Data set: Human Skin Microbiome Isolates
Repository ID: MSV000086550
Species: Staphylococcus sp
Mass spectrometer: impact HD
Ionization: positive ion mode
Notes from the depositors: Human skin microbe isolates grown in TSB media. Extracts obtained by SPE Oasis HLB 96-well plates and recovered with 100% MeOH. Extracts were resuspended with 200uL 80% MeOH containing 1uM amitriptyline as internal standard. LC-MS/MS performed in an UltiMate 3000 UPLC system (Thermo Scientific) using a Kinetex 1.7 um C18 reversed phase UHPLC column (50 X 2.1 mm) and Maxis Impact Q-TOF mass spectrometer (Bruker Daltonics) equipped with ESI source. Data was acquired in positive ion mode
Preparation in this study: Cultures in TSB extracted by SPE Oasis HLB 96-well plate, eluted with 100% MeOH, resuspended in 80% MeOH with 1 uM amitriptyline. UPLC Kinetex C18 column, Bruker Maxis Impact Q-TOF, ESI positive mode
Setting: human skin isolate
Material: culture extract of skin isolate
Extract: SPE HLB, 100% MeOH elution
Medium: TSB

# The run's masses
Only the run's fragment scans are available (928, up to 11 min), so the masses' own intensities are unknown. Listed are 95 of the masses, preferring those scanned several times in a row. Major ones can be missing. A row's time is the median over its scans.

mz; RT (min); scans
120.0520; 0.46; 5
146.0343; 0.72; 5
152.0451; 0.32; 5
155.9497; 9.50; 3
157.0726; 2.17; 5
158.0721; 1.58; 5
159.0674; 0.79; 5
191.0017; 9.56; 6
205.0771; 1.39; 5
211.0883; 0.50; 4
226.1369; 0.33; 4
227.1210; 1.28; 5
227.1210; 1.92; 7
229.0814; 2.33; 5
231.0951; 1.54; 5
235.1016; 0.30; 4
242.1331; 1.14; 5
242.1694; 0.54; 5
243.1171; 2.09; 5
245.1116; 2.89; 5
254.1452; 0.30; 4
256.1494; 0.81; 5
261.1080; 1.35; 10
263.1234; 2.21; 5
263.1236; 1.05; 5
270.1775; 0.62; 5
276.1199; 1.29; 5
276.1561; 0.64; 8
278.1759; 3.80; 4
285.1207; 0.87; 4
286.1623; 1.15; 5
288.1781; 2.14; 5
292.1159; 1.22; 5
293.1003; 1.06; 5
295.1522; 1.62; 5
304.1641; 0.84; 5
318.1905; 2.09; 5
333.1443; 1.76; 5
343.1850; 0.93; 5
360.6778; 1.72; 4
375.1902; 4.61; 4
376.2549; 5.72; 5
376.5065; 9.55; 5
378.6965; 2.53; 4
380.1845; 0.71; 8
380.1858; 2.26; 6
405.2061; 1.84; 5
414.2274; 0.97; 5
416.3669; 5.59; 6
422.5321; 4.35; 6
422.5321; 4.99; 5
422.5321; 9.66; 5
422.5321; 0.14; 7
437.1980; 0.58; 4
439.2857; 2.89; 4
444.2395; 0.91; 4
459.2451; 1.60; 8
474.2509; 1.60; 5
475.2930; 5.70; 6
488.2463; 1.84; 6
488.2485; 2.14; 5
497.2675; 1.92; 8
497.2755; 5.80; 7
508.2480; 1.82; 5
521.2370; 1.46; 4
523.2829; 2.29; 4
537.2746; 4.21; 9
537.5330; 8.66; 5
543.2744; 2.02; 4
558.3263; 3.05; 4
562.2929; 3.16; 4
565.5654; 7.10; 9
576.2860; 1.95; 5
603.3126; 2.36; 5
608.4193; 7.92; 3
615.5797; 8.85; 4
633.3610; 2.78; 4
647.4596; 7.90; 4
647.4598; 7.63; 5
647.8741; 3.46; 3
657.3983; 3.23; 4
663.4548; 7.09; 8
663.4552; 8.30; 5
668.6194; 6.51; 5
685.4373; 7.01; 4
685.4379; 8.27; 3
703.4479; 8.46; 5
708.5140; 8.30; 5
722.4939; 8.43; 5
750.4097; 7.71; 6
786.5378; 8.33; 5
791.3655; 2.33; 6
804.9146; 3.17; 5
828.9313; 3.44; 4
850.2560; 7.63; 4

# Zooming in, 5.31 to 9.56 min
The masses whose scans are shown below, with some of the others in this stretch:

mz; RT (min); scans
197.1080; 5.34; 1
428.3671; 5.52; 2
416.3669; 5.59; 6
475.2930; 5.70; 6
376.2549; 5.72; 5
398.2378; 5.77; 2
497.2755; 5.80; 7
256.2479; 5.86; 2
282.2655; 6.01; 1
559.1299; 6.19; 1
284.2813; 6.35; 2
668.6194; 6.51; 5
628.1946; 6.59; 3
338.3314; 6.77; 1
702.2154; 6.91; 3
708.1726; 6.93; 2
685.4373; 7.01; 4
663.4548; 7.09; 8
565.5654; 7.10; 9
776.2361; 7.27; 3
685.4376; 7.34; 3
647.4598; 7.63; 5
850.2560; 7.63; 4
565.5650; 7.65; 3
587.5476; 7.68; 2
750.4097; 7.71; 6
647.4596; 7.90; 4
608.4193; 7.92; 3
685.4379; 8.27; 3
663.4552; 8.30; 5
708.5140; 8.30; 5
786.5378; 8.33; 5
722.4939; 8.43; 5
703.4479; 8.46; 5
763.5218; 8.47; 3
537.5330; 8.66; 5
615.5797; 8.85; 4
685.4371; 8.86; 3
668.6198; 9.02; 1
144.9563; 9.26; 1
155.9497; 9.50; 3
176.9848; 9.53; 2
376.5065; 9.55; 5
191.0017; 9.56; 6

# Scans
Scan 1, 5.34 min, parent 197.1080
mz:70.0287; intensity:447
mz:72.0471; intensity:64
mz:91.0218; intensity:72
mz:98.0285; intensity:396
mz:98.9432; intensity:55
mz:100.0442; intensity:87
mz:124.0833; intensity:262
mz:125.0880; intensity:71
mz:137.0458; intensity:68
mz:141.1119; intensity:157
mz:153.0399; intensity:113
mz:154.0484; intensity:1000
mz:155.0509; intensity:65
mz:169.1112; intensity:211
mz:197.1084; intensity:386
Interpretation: No annotation.

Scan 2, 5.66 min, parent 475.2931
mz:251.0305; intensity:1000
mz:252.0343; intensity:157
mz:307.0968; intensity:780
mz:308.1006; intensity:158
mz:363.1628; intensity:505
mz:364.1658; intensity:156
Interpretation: Ion formula probably C26H35N8O+. Another ion of the same compound would help confirm this. Much of the strong signal is not assigned to this ion.

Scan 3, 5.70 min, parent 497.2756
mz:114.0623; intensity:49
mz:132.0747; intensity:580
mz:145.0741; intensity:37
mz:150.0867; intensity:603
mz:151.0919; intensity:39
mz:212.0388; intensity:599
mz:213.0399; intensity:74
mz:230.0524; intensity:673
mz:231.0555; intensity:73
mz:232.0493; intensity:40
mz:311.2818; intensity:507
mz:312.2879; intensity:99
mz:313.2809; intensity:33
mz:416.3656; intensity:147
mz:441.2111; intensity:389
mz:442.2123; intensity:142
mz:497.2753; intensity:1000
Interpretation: Ion formula probably C26H34N8NaO+. A better scan would help confirm this.

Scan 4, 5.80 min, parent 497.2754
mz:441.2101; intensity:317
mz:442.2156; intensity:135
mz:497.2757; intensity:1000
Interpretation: Ion formula probably C27H37N4O5+. A better scan would help confirm this.

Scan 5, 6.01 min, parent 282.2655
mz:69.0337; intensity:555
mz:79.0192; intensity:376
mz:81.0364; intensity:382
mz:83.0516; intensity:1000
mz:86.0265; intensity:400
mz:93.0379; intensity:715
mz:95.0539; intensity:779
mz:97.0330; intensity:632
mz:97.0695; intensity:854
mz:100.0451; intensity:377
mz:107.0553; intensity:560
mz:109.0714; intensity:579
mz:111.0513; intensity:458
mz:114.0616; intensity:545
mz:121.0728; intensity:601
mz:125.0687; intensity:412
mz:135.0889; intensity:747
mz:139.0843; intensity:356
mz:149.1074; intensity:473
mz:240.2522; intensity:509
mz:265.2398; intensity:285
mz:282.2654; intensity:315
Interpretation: Small ions: 69.0337 C4H5O+.

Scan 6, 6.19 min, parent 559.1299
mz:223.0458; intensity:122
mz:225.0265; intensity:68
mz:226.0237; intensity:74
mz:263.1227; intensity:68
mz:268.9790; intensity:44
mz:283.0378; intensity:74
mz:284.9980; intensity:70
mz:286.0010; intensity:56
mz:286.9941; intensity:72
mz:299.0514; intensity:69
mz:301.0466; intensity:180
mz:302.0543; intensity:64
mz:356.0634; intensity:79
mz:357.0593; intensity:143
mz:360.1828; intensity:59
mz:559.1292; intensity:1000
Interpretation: Ion formula probably C26H25ClN6NaO3S+. A better scan would help confirm this. (p = 0.69).
Ranked candidates for C26H25ClN6O3S [M+Na]+:
- N#CCCN(C1CCCC1)S(=O)(=O)c1ccc(Nc2ncc3c(n2)-c2ccc(Cl)cc2NC(=O)C3)cc1: 8%
- [C-]#[N+]CCN(C1CCCC1)S(=O)(=O)c1ccc(Nc2ncc3c(n2)-c2ccc(Cl)cc2NC(=O)C3)cc1: 3%
- not listed: 89%
Peaks:
- 559.1292: precursor
- 360.1828: C21H22N5O+
- 302.0543: C15H9N3NaO3+
- 286.9941: C10H5ClN4NaO3+
- 226.0237: C8H10ClNNaO3+

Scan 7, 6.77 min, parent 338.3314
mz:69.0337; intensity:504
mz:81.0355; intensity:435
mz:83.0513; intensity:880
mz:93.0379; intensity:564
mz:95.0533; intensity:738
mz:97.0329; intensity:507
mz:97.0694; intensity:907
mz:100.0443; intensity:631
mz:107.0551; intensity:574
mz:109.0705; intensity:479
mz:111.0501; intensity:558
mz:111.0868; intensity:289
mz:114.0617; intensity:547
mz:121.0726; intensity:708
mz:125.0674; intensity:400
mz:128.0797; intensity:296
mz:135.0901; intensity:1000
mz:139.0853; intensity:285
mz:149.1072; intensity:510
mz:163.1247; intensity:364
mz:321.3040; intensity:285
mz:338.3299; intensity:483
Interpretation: Precursor loses NH3 to 321.3040. Small ions: 69.0337 C4H5O+.

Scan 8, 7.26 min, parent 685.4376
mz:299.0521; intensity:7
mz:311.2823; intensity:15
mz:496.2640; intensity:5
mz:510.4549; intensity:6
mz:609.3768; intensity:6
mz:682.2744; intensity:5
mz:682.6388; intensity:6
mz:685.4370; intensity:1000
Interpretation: Ion formula probably C37H67O7P2+. A better scan would help confirm this.

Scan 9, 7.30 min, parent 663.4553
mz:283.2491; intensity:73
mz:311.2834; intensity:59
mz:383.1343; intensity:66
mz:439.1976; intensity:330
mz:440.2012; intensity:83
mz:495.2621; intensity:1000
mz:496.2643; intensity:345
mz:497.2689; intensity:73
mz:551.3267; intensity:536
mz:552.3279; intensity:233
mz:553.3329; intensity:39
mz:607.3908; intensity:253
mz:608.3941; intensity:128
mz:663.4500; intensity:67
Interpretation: Ion formula C42H64O4P+; adduct and structure open. A better scan would help confirm this.

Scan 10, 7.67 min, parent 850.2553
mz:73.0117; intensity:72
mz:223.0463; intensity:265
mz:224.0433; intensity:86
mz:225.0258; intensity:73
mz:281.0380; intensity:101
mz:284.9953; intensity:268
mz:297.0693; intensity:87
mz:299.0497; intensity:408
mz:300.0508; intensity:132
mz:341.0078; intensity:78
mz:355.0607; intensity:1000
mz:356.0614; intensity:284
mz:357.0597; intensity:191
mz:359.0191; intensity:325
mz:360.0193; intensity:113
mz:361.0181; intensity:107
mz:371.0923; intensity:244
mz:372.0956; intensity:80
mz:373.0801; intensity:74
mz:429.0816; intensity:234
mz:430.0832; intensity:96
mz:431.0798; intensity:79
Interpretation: Ion formula probably C42H44NO18+. Another ion of the same compound would help confirm this. (p = 0.76).
Peaks:
- 429.0816: C21H17O10+
- 371.0923: C23H15O5+
- 361.0181: C16H9O10+
- 360.0193: C12H10NO12+
- 357.0597: C18H13O8+
- 284.9953: C6H7NO12+•

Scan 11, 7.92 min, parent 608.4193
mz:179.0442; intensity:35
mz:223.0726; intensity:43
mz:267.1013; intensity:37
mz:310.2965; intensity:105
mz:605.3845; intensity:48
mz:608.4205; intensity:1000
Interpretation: Ion formula probably C31H64NO6P2+. A better scan would help confirm this.

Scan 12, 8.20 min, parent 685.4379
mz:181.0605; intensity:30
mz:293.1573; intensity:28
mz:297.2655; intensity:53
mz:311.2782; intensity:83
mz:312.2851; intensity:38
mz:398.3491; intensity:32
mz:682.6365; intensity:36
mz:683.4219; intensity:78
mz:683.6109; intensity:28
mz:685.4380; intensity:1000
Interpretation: Ion formula C42H63NaO4P+; adduct and structure open. Another ion of the same compound would help confirm this.

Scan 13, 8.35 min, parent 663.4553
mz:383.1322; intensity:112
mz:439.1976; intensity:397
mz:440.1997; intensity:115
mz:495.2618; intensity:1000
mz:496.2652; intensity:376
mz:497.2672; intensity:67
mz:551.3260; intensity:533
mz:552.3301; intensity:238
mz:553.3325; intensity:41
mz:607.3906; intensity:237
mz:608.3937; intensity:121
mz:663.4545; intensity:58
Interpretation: Ion formula C42H64O4P+; adduct and structure open. A better scan would help confirm this.

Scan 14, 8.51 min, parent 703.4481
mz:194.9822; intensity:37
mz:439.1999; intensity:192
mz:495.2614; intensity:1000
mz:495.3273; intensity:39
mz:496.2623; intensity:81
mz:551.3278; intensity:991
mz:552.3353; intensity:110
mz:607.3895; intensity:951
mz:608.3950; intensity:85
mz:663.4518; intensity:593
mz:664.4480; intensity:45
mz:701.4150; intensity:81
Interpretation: Ion formula probably C42H65NaO5P+. (p = 0.87).
Peaks:
- 439.1999: C24H33NaO4P+

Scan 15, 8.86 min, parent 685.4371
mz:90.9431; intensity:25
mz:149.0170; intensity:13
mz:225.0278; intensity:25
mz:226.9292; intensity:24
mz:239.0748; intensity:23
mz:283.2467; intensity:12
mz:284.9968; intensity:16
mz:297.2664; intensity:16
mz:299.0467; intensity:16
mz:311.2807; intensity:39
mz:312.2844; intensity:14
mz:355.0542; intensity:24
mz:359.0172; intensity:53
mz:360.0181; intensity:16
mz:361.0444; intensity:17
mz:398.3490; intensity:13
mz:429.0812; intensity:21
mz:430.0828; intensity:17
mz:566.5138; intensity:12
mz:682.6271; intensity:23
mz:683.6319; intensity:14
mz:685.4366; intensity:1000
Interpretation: Ion formula C42H63NaO4P+; adduct and structure open. Another ion of the same compound would help confirm this.

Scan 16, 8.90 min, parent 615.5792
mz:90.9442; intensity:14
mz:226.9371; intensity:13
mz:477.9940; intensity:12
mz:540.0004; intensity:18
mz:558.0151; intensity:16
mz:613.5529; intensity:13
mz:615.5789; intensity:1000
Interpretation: Ion formula probably C38H76N2NaO2+. A better scan would help confirm this.

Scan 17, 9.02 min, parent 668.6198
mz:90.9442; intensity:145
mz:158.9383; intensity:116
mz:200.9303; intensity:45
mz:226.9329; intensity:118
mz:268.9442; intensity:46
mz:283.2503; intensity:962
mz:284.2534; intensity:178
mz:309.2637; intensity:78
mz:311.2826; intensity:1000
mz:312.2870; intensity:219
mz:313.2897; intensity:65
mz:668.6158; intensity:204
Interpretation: Ion formula probably C41H82NO5+. The call may need more than this one scan. (p = 0.76)

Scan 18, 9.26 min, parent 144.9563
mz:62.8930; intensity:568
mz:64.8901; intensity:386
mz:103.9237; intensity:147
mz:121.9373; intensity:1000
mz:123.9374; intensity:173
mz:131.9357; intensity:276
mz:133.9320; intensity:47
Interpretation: Reads as inorganic or metal-containing ion. (p = 0.80)

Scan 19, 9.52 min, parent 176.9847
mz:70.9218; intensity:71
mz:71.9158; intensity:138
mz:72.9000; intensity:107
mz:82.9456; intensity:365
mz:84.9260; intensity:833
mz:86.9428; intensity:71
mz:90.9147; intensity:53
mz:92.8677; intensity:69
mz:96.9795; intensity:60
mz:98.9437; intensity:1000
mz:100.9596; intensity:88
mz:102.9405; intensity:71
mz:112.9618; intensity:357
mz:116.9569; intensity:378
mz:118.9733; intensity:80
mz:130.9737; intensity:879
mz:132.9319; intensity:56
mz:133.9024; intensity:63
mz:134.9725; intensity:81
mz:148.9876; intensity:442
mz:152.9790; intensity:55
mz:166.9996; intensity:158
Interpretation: Reads as inorganic or metal-containing ion. (p = 0.80)

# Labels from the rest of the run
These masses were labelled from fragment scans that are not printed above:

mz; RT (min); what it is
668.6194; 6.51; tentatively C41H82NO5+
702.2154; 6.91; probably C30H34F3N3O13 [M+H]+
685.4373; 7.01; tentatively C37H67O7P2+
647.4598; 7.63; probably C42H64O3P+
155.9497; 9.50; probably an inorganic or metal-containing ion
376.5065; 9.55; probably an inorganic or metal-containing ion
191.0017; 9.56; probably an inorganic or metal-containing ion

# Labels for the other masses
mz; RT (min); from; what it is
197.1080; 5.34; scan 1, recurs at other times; no label (perhaps background, or a peak's tail)
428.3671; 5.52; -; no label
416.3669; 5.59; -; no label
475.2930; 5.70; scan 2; tentatively C26H35N8O+ (the spectrum may be mixed)
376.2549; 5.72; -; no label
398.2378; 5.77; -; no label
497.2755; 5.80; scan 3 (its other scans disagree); tentatively C26H34N8NaO+
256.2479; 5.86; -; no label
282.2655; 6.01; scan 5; no label
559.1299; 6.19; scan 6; tentatively C26H25ClN6NaO3S+
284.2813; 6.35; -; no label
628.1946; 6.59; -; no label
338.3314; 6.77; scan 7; no label
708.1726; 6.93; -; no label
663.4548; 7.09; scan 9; probably C42H64O4P+
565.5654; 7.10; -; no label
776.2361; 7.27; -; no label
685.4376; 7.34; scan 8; tentatively C37H67O7P2+
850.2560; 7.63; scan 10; tentatively C42H44NO18+
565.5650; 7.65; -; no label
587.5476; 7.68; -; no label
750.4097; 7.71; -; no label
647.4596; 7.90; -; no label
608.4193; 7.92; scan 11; tentatively C31H64NO6P2+
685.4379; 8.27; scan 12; probably C42H63NaO4P+
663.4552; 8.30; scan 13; probably C42H64O4P+
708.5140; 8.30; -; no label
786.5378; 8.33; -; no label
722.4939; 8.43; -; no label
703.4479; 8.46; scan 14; tentatively C42H65NaO5P+
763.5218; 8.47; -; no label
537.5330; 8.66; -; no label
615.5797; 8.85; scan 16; tentatively C38H76N2NaO2+
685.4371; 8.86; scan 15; probably C42H63NaO4P+
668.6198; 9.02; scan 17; tentatively C41H82NO5+
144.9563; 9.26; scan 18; probably an inorganic or metal-containing ion
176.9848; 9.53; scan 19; probably an inorganic or metal-containing ion